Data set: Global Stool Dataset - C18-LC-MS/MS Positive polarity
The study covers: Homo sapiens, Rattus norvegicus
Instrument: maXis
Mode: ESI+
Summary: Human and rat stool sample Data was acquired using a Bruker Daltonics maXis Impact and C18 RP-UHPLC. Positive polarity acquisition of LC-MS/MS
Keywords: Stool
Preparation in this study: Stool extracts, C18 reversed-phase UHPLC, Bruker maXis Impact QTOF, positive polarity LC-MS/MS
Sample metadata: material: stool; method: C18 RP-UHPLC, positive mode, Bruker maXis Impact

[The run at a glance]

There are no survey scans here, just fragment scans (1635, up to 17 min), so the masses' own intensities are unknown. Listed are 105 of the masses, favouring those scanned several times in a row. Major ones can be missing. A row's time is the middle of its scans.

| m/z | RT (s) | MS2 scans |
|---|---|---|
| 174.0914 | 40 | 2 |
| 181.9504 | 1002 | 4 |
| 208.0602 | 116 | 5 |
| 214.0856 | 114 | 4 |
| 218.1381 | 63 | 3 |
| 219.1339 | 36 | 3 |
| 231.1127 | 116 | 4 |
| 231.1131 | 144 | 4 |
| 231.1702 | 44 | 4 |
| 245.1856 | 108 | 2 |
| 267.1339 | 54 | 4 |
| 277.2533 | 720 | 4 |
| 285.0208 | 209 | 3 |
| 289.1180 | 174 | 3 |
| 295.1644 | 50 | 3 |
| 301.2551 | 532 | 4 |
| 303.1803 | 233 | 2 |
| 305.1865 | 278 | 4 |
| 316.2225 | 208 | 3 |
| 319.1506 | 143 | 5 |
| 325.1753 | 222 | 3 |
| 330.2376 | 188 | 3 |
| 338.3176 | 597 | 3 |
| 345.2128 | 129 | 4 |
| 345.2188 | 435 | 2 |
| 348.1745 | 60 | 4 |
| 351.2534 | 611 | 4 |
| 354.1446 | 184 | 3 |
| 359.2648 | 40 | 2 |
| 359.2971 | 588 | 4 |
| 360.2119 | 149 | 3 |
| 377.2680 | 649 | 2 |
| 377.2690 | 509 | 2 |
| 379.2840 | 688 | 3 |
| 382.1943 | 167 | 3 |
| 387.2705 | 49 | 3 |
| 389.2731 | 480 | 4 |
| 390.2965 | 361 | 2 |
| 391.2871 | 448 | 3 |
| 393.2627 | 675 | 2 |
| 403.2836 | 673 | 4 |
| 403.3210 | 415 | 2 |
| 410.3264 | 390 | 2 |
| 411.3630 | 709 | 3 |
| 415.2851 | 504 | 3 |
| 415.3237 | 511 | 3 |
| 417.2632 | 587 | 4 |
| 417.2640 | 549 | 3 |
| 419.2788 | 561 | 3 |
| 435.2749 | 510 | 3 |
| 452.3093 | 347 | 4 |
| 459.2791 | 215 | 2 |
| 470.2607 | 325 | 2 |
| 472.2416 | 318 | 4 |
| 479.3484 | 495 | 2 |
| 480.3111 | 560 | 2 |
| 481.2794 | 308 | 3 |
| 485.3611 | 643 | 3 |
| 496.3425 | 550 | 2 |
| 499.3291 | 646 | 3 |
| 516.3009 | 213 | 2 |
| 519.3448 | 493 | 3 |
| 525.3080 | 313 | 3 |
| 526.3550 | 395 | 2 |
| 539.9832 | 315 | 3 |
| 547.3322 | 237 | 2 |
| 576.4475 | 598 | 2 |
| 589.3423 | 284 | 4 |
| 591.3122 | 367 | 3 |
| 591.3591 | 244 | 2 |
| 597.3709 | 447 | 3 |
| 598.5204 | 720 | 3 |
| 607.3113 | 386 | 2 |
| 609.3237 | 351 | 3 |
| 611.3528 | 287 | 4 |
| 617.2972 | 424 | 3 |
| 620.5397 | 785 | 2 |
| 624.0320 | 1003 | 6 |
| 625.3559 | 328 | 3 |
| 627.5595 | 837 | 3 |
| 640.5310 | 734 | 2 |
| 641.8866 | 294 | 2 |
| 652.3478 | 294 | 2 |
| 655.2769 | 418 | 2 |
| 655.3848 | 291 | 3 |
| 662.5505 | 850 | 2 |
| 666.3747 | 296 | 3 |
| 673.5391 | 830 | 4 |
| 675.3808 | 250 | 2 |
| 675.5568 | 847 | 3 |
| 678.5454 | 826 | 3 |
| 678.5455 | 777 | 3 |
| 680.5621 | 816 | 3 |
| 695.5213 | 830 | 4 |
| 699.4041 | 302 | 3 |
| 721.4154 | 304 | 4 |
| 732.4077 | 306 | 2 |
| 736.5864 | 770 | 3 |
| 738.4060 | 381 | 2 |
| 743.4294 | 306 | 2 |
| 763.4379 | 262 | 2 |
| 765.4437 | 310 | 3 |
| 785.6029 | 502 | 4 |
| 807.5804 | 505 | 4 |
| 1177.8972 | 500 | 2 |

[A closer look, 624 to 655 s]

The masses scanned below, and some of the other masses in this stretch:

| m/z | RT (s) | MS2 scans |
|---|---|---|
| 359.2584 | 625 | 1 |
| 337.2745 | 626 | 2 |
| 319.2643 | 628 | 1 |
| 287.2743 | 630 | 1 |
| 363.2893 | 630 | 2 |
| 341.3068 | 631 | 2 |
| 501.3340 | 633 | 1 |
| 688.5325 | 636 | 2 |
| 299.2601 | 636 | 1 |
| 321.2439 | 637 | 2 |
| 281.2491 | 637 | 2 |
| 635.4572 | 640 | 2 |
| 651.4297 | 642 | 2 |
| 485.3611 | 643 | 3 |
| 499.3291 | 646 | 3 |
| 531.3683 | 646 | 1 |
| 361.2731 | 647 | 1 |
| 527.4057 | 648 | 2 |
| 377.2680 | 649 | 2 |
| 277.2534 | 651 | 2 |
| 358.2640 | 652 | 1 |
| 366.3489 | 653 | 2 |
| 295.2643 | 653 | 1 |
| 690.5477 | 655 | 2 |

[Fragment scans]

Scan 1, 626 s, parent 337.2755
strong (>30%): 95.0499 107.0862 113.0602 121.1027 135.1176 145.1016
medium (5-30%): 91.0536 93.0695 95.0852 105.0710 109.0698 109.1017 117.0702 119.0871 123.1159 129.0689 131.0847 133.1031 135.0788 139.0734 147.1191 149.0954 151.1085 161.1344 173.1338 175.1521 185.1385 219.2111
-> Tentative composition C21H37O3+. Confidence 0.50.
Peak formulas, by exact mass:
- 219.2111 = C16H27+
- 173.1338 = C13H17+
- 161.1344 = C12H17+
- 149.0954 = C10H13O+
- 147.1191 = C11H15+
- 145.1016 = C11H13+
- 135.1176 = C10H15+
- 133.1031 = C10H13+
- 131.0847 = C10H11+
- 129.0689 = C10H9+
- 123.1159 = C9H15+
- 121.1027 = C9H13+
- 119.0871 = C9H11+
- 117.0702 = C9H9+
- 113.0602 = C6H9O2+
- 109.1017 = C8H13+
- 107.0862 = C8H11+
- 105.0710 = C8H9+
- 95.0852 = C7H11+
- 95.0499 = C6H7O+
- 93.0695 = C7H9+
- 91.0536 = C7H7+

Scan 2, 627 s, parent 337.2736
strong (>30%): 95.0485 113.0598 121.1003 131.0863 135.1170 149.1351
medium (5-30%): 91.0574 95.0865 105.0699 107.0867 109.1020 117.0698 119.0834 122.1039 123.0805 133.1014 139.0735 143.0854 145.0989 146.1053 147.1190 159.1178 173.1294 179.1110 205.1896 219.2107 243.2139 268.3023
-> Tentative composition C21H37O3+. This ion alone may not settle the call. Confidence 0.68.
Peak formulas, by exact mass:
- 243.2139 = C18H27+
- 219.2107 = C16H27+
- 159.1178 = C12H15+
- 147.1190 = C11H15+
- 143.0854 = C11H11+
- 135.1170 = C10H15+
- 133.1014 = C10H13+
- 131.0863 = C10H11+
- 123.0805 = C8H11O+
- 121.1003 = C9H13+
- 117.0698 = C9H9+
- 113.0598 = C6H9O2+
- 109.1020 = C8H13+
- 107.0867 = C8H11+
- 105.0699 = C8H9+
- 95.0865 = C7H11+
- 95.0485 = C6H7O+

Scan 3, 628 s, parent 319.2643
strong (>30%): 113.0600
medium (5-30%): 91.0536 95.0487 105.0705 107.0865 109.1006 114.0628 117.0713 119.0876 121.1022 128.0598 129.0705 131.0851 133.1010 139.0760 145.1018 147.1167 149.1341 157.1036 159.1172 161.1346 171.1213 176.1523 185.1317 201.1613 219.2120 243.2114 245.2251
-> Composition C21H35O2+; not identified further. Confidence 0.98.
Peak formulas, by exact mass:
- 245.2251 = C18H29+ (C3H6O2 lost)
- 243.2114 = C18H27+ (C3H8O2 lost)
- 219.2120 = C16H27+
- 161.1346 = C12H17+
- 159.1172 = C12H15+
- 157.1036 = C12H13+
- 149.1341 = C11H17+
- 147.1167 = C11H15+
- 145.1018 = C11H13+
- 139.0760 = C8H11O2+
- 133.1010 = C10H13+
- 131.0851 = C10H11+
- 129.0705 = C10H9+
- 121.1022 = C9H13+
- 119.0876 = C9H11+
- 117.0713 = C9H9+
- 113.0600 = C6H9O2+
- 109.1006 = C8H13+
- 107.0865 = C8H11+
- 105.0705 = C8H9+
- 95.0487 = C6H7O+
- 91.0536 = C7H7+

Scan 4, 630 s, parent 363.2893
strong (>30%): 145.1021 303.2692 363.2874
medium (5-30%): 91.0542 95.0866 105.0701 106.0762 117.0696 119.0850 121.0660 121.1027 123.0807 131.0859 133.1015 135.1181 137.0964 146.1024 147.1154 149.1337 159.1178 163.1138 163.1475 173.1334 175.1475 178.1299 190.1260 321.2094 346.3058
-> Likely formula C21H40O3 ([M+Na]+, ion C21H40NaO3+). This ion alone may not settle the call. Confidence 0.84.
Peak formulas, by exact mass:
- 363.2874 = precursor
- 173.1334 = C13H17+
- 163.1138 = C11H15O+
- 159.1178 = C12H15+
- 149.1337 = C11H17+
- 145.1021 = C11H13+
- 137.0964 = C9H13O+
- 135.1181 = C10H15+
- 133.1015 = C10H13+
- 131.0859 = C10H11+
- 123.0807 = C8H11O+
- 121.1027 = C9H13+
- 121.0660 = C8H9O+
- 105.0701 = C8H9+
- 95.0866 = C7H11+
- 91.0542 = C7H7+

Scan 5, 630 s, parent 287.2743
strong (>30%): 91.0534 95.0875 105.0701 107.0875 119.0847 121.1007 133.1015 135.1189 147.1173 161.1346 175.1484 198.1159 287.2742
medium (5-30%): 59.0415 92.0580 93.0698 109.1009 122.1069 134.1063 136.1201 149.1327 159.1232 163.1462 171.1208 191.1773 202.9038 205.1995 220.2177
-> Composition C21H35+; not identified further. Confidence 0.99.
Peak formulas, by exact mass:
- 287.2742 = precursor
- 175.1484 = C13H19+
- 161.1346 = C12H17+
- 149.1327 = C11H17+
- 147.1173 = C11H15+
- 135.1189 = C10H15+
- 133.1015 = C10H13+
- 121.1007 = C9H13+
- 119.0847 = C9H11+
- 109.1009 = C8H13+
- 107.0875 = C8H11+
- 105.0701 = C8H9+
- 95.0875 = C7H11+
- 93.0698 = C7H9+
- 91.0534 = C7H7+

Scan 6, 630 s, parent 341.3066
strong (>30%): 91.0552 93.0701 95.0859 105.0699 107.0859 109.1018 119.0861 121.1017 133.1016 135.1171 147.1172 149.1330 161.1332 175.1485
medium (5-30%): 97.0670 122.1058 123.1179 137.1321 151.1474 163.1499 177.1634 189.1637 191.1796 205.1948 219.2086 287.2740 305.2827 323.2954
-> Elutes with scan 4, and the two masses fit one molecule, C21H40O3, as [M+Na]+ there and [M+H]+ here. So this ion is probably C21H41O3+.
Peak formulas, by exact mass:
- 323.2954 = C21H39O2+ (H2O lost)
- 305.2827 = C21H37O+ (2 H2O lost)
- 287.2740 = C21H35+ (3 H2O lost)
- 177.1634 = C13H21+
- 175.1485 = C13H19+
- 163.1499 = C12H19+
- 161.1332 = C12H17+
- 151.1474 = C11H19+
- 149.1330 = C11H17+
- 147.1172 = C11H15+
- 137.1321 = C10H17+
- 135.1171 = C10H15+
- 133.1016 = C10H13+
- 123.1179 = C9H15+
- 121.1017 = C9H13+
- 119.0861 = C9H11+
- 109.1018 = C8H13+
- 107.0859 = C8H11+
- 105.0699 = C8H9+
- 97.0670 = C6H9O+
- 95.0859 = C7H11+
- 93.0701 = C7H9+
- 91.0552 = C7H7+

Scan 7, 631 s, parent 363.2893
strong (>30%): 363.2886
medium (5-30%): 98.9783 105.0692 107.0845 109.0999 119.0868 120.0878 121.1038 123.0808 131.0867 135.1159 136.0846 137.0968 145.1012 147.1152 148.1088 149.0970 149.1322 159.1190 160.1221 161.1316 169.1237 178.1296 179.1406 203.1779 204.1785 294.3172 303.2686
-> Tentative composition C21H40NaO3+. This ion alone may not settle the call. Confidence 0.78.
Peak formulas, by exact mass:
- 363.2886 = precursor
- 179.1406 = C10H20NaO+
- 169.1237 = C10H17O2+
- 159.1190 = C12H15+
- 149.0970 = C10H13O+
- 137.0968 = C9H13O+
- 131.0867 = C10H11+
- 123.0808 = C8H11O+
- 119.0868 = C9H11+

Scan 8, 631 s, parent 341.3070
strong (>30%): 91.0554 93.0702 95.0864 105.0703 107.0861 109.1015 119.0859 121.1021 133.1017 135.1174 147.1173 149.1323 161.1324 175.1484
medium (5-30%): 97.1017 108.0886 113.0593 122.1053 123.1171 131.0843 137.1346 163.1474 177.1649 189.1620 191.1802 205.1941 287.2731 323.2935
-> Elutes with scan 4, and together they fit one molecule, C21H40O3, as [M+Na]+ there and [M+H]+ here. That would make the ion C21H41O3+.
Peak formulas, by exact mass:
- 323.2935 = C21H39O2+ (H2O lost)
- 287.2731 = C21H35+ (3 H2O lost)
- 177.1649 = C13H21+
- 175.1484 = C13H19+
- 163.1474 = C12H19+
- 161.1324 = C12H17+
- 149.1323 = C11H17+
- 147.1173 = C11H15+
- 137.1346 = C10H17+
- 135.1174 = C10H15+
- 133.1017 = C10H13+
- 131.0843 = C10H11+
- 123.1171 = C9H15+
- 121.1021 = C9H13+
- 119.0859 = C9H11+
- 113.0593 = C6H9O2+
- 109.1015 = C8H13+
- 107.0861 = C8H11+
- 105.0703 = C8H9+
- 97.1017 = C7H13+
- 95.0864 = C7H11+
- 93.0702 = C7H9+
- 91.0554 = C7H7+

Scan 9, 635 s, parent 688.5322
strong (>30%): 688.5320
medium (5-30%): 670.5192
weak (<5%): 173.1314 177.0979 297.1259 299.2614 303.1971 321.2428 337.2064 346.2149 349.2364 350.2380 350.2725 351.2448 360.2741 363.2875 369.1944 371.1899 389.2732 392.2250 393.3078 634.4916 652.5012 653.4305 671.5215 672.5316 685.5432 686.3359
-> Best formula C38H74NO7P as [M+H]+; not identified further.
Peak formulas, by exact mass:
- 688.5320 = precursor
- 670.5192 = C38H73NO6P+ (H2O lost)
- 634.4916 = C38H69NO4P+ (3 H2O lost)
- 392.2250 = C18H35NO6P+
- 363.2875 = C23H39O3+
- 350.2725 = C21H36NO3+
- 349.2364 = C21H33O4+
- 321.2428 = C20H33O3+
- 303.1971 = C19H27O3+
- 299.2614 = C18H35O3+
- 173.1314 = C13H17+

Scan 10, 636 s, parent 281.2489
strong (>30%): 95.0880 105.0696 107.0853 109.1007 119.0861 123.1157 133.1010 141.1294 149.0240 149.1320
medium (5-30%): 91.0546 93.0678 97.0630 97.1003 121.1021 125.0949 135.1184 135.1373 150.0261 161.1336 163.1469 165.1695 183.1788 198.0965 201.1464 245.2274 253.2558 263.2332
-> Composition C18H33O2+; not identified further. Confidence 0.93.
Peak formulas, by exact mass:
- 253.2558 = C17H33O+ (CO lost)
- 245.2274 = C18H29+ (2 H2O lost)
- 149.1320 = C11H17+
- 141.1294 = C9H17O+
- 135.1184 = C10H15+
- 133.1010 = C10H13+
- 125.0949 = C8H13O+
- 123.1157 = C9H15+
- 121.1021 = C9H13+
- 119.0861 = C9H11+
- 109.1007 = C8H13+
- 107.0853 = C8H11+
- 105.0696 = C8H9+
- 97.1003 = C7H13+
- 91.0546 = C7H7+

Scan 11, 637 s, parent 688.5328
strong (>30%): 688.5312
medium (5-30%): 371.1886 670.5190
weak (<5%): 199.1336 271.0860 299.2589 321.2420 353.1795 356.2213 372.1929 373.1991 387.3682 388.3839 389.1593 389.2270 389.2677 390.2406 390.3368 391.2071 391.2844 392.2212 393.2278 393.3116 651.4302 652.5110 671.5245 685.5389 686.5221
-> Neutral losses: H2O to 670.5190. Formula candidates: C45H70NO4+, score 0.83. If right, neutral C45H69NO4, [M+H]+. Under C45H70NO4+: fragments: 670.5190 C45H68NO3+, 652.5110 C45H66NO2+, 392.2212 C25H30NO3+, 391.2844 C24H39O4+, 390.3368 C25H44NO2+, 390.2406 C26H32NO2+, 389.2677 C24H37O4+, 388.3839 C23H50NO3+, 387.3682 C27H47O+, 373.1991 C29H25+, 356.2213 C22H30NO3+, 321.2420 C20H33O3+, 299.2589 C18H35O3+, 199.1336 C11H19O3+.

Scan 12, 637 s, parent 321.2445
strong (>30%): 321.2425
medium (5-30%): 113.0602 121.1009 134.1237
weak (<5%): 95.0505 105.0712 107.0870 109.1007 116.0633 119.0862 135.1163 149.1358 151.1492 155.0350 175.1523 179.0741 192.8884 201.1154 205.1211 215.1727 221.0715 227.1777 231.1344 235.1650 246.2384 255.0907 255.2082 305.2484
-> Tentative composition C20H33O3+.

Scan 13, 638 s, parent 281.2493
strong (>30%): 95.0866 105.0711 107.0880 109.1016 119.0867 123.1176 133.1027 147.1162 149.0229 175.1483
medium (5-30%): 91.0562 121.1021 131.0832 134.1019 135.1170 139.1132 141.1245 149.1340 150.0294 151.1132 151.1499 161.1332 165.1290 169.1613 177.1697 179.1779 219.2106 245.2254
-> Composition C18H33O2+; not identified further. Confidence 1.00. Class: Fatty Acyls.
Peak formulas, by exact mass:
- 245.2254 = C18H29+ (2 H2O lost)
- 219.2106 = C16H27+ (C2H6O2 lost)
- 169.1613 = C11H21O+
- 165.1290 = C11H17O+
- 151.1499 = C11H19+
- 151.1132 = C10H15O+
- 149.1340 = C11H17+
- 147.1162 = C11H15+
- 139.1132 = C9H15O+
- 135.1170 = C10H15+
- 133.1027 = C10H13+
- 123.1176 = C9H15+
- 121.1021 = C9H13+
- 119.0867 = C9H11+
- 109.1016 = C8H13+
- 105.0711 = C8H9+
- 95.0866 = C7H11+
- 91.0562 = C7H7+

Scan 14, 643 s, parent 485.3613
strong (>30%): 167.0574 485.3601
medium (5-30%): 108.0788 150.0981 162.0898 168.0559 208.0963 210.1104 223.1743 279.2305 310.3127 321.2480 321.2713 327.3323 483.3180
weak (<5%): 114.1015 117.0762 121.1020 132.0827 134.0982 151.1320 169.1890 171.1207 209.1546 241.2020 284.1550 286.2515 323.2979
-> Tentative composition C31H49O4+. This scan alone may not settle the call.

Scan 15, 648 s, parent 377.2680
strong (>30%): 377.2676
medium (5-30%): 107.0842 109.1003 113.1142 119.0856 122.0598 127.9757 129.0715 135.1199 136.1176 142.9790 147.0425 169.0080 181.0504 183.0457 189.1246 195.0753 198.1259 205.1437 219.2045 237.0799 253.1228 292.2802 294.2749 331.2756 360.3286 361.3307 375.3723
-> Composition C21H38NaO4+; not identified further. This ion alone may not settle the call.

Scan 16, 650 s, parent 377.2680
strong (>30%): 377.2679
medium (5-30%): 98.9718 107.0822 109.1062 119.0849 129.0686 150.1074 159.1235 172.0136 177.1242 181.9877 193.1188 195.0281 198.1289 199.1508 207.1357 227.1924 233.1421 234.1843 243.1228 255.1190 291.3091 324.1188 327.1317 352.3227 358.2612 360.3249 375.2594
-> Composition C21H38NaO4+; not identified further. This ion alone may not settle the call. Some main peaks are unassigned, so the spectrum may be mixed.

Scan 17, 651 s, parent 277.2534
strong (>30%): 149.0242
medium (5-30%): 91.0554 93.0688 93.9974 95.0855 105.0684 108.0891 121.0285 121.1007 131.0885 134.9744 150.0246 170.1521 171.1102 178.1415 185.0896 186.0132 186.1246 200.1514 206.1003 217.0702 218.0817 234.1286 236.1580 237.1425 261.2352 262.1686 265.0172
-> Tentative composition C19H33O+. Some main peaks are unassigned, so the spectrum may be mixed.

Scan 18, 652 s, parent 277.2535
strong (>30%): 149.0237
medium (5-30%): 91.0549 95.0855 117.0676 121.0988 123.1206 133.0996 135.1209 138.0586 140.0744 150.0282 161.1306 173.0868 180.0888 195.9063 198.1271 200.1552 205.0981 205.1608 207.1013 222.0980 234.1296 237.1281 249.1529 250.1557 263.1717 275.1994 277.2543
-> Tentative composition C19H33O+. This scan alone may not settle the call. Some main peaks are unassigned, so the spectrum may be mixed.

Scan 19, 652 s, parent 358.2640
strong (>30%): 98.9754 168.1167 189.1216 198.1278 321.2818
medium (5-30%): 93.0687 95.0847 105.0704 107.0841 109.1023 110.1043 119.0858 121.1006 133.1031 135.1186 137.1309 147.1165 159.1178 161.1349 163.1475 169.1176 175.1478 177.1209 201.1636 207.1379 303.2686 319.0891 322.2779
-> By mass alone: 135.1186 C10H15+, 109.1023 C8H13+.

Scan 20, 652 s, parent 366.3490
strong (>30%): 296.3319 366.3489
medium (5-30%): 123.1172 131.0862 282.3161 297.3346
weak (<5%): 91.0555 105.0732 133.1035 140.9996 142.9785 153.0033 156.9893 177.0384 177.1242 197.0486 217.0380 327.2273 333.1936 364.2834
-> Formula candidates: C22H44N3O+, score 0.17.

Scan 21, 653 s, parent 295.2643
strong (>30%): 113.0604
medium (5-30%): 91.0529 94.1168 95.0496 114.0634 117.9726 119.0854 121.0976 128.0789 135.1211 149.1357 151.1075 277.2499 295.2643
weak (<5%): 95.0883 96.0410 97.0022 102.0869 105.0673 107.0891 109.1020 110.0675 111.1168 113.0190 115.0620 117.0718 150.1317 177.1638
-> Composition C19H35O2+; not identified further. Confidence 0.91.
Peak formulas, by exact mass:
- 295.2643 = precursor
- 177.1638 = C13H21+
- 119.0854 = C9H11+
- 117.0718 = C9H9+
- 113.0604 = C6H9O2+
- 111.1168 = C8H15+
- 109.1020 = C8H13+
- 95.0496 = C6H7O+
- 91.0529 = C7H7+
Ranked candidates for C19H34O2 [M+H]+:
- tridecan-7-yl hexa-2,4-dienoate, CC=CC=CC(=O)OC(CCCCCC)CCCCCC: 0.06
- tridecyl (2E,4E)-hexa-2,4-dienoate, CC=CC=CC(=O)OCCCCCCCCCCCCC: 0.06
- something else: 0.88

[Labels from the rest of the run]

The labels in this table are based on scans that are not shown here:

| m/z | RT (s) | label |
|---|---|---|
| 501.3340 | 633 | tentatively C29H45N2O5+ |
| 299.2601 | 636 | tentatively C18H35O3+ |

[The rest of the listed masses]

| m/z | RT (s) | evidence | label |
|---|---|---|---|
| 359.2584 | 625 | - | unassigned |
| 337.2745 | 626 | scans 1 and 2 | tentatively C21H37O3+ |
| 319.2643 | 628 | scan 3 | C21H35O2+ |
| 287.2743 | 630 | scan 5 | C21H35+ |
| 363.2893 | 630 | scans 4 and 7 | probably C21H40O3 [M+Na]+ |
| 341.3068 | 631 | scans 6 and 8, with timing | probably [M+H]+ of the molecule that gives 363.2893 (C21H40O3) |
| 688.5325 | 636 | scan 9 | probably C38H74NO7P [M+H]+ |
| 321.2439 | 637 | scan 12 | tentatively C20H33O3+ |
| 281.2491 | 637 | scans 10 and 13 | C18H33O2+ |
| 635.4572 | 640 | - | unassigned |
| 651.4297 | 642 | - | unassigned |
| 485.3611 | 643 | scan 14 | tentatively C31H49O4+ |
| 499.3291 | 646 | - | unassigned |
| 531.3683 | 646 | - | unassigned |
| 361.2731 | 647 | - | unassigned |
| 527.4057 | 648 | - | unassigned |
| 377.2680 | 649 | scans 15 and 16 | probably C21H38NaO4+ |
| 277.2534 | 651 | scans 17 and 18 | tentatively C19H33O+ (the spectrum may be mixed) |
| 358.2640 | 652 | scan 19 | unassigned |
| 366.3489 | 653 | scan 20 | unassigned |
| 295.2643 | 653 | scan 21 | C19H35O2+ |
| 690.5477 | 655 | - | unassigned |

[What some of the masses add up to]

- At 630 s, 2 masses probably come from one molecule, C21H40O3: 363.2893 [M+Na]+ and 341.3068 [M+H]+.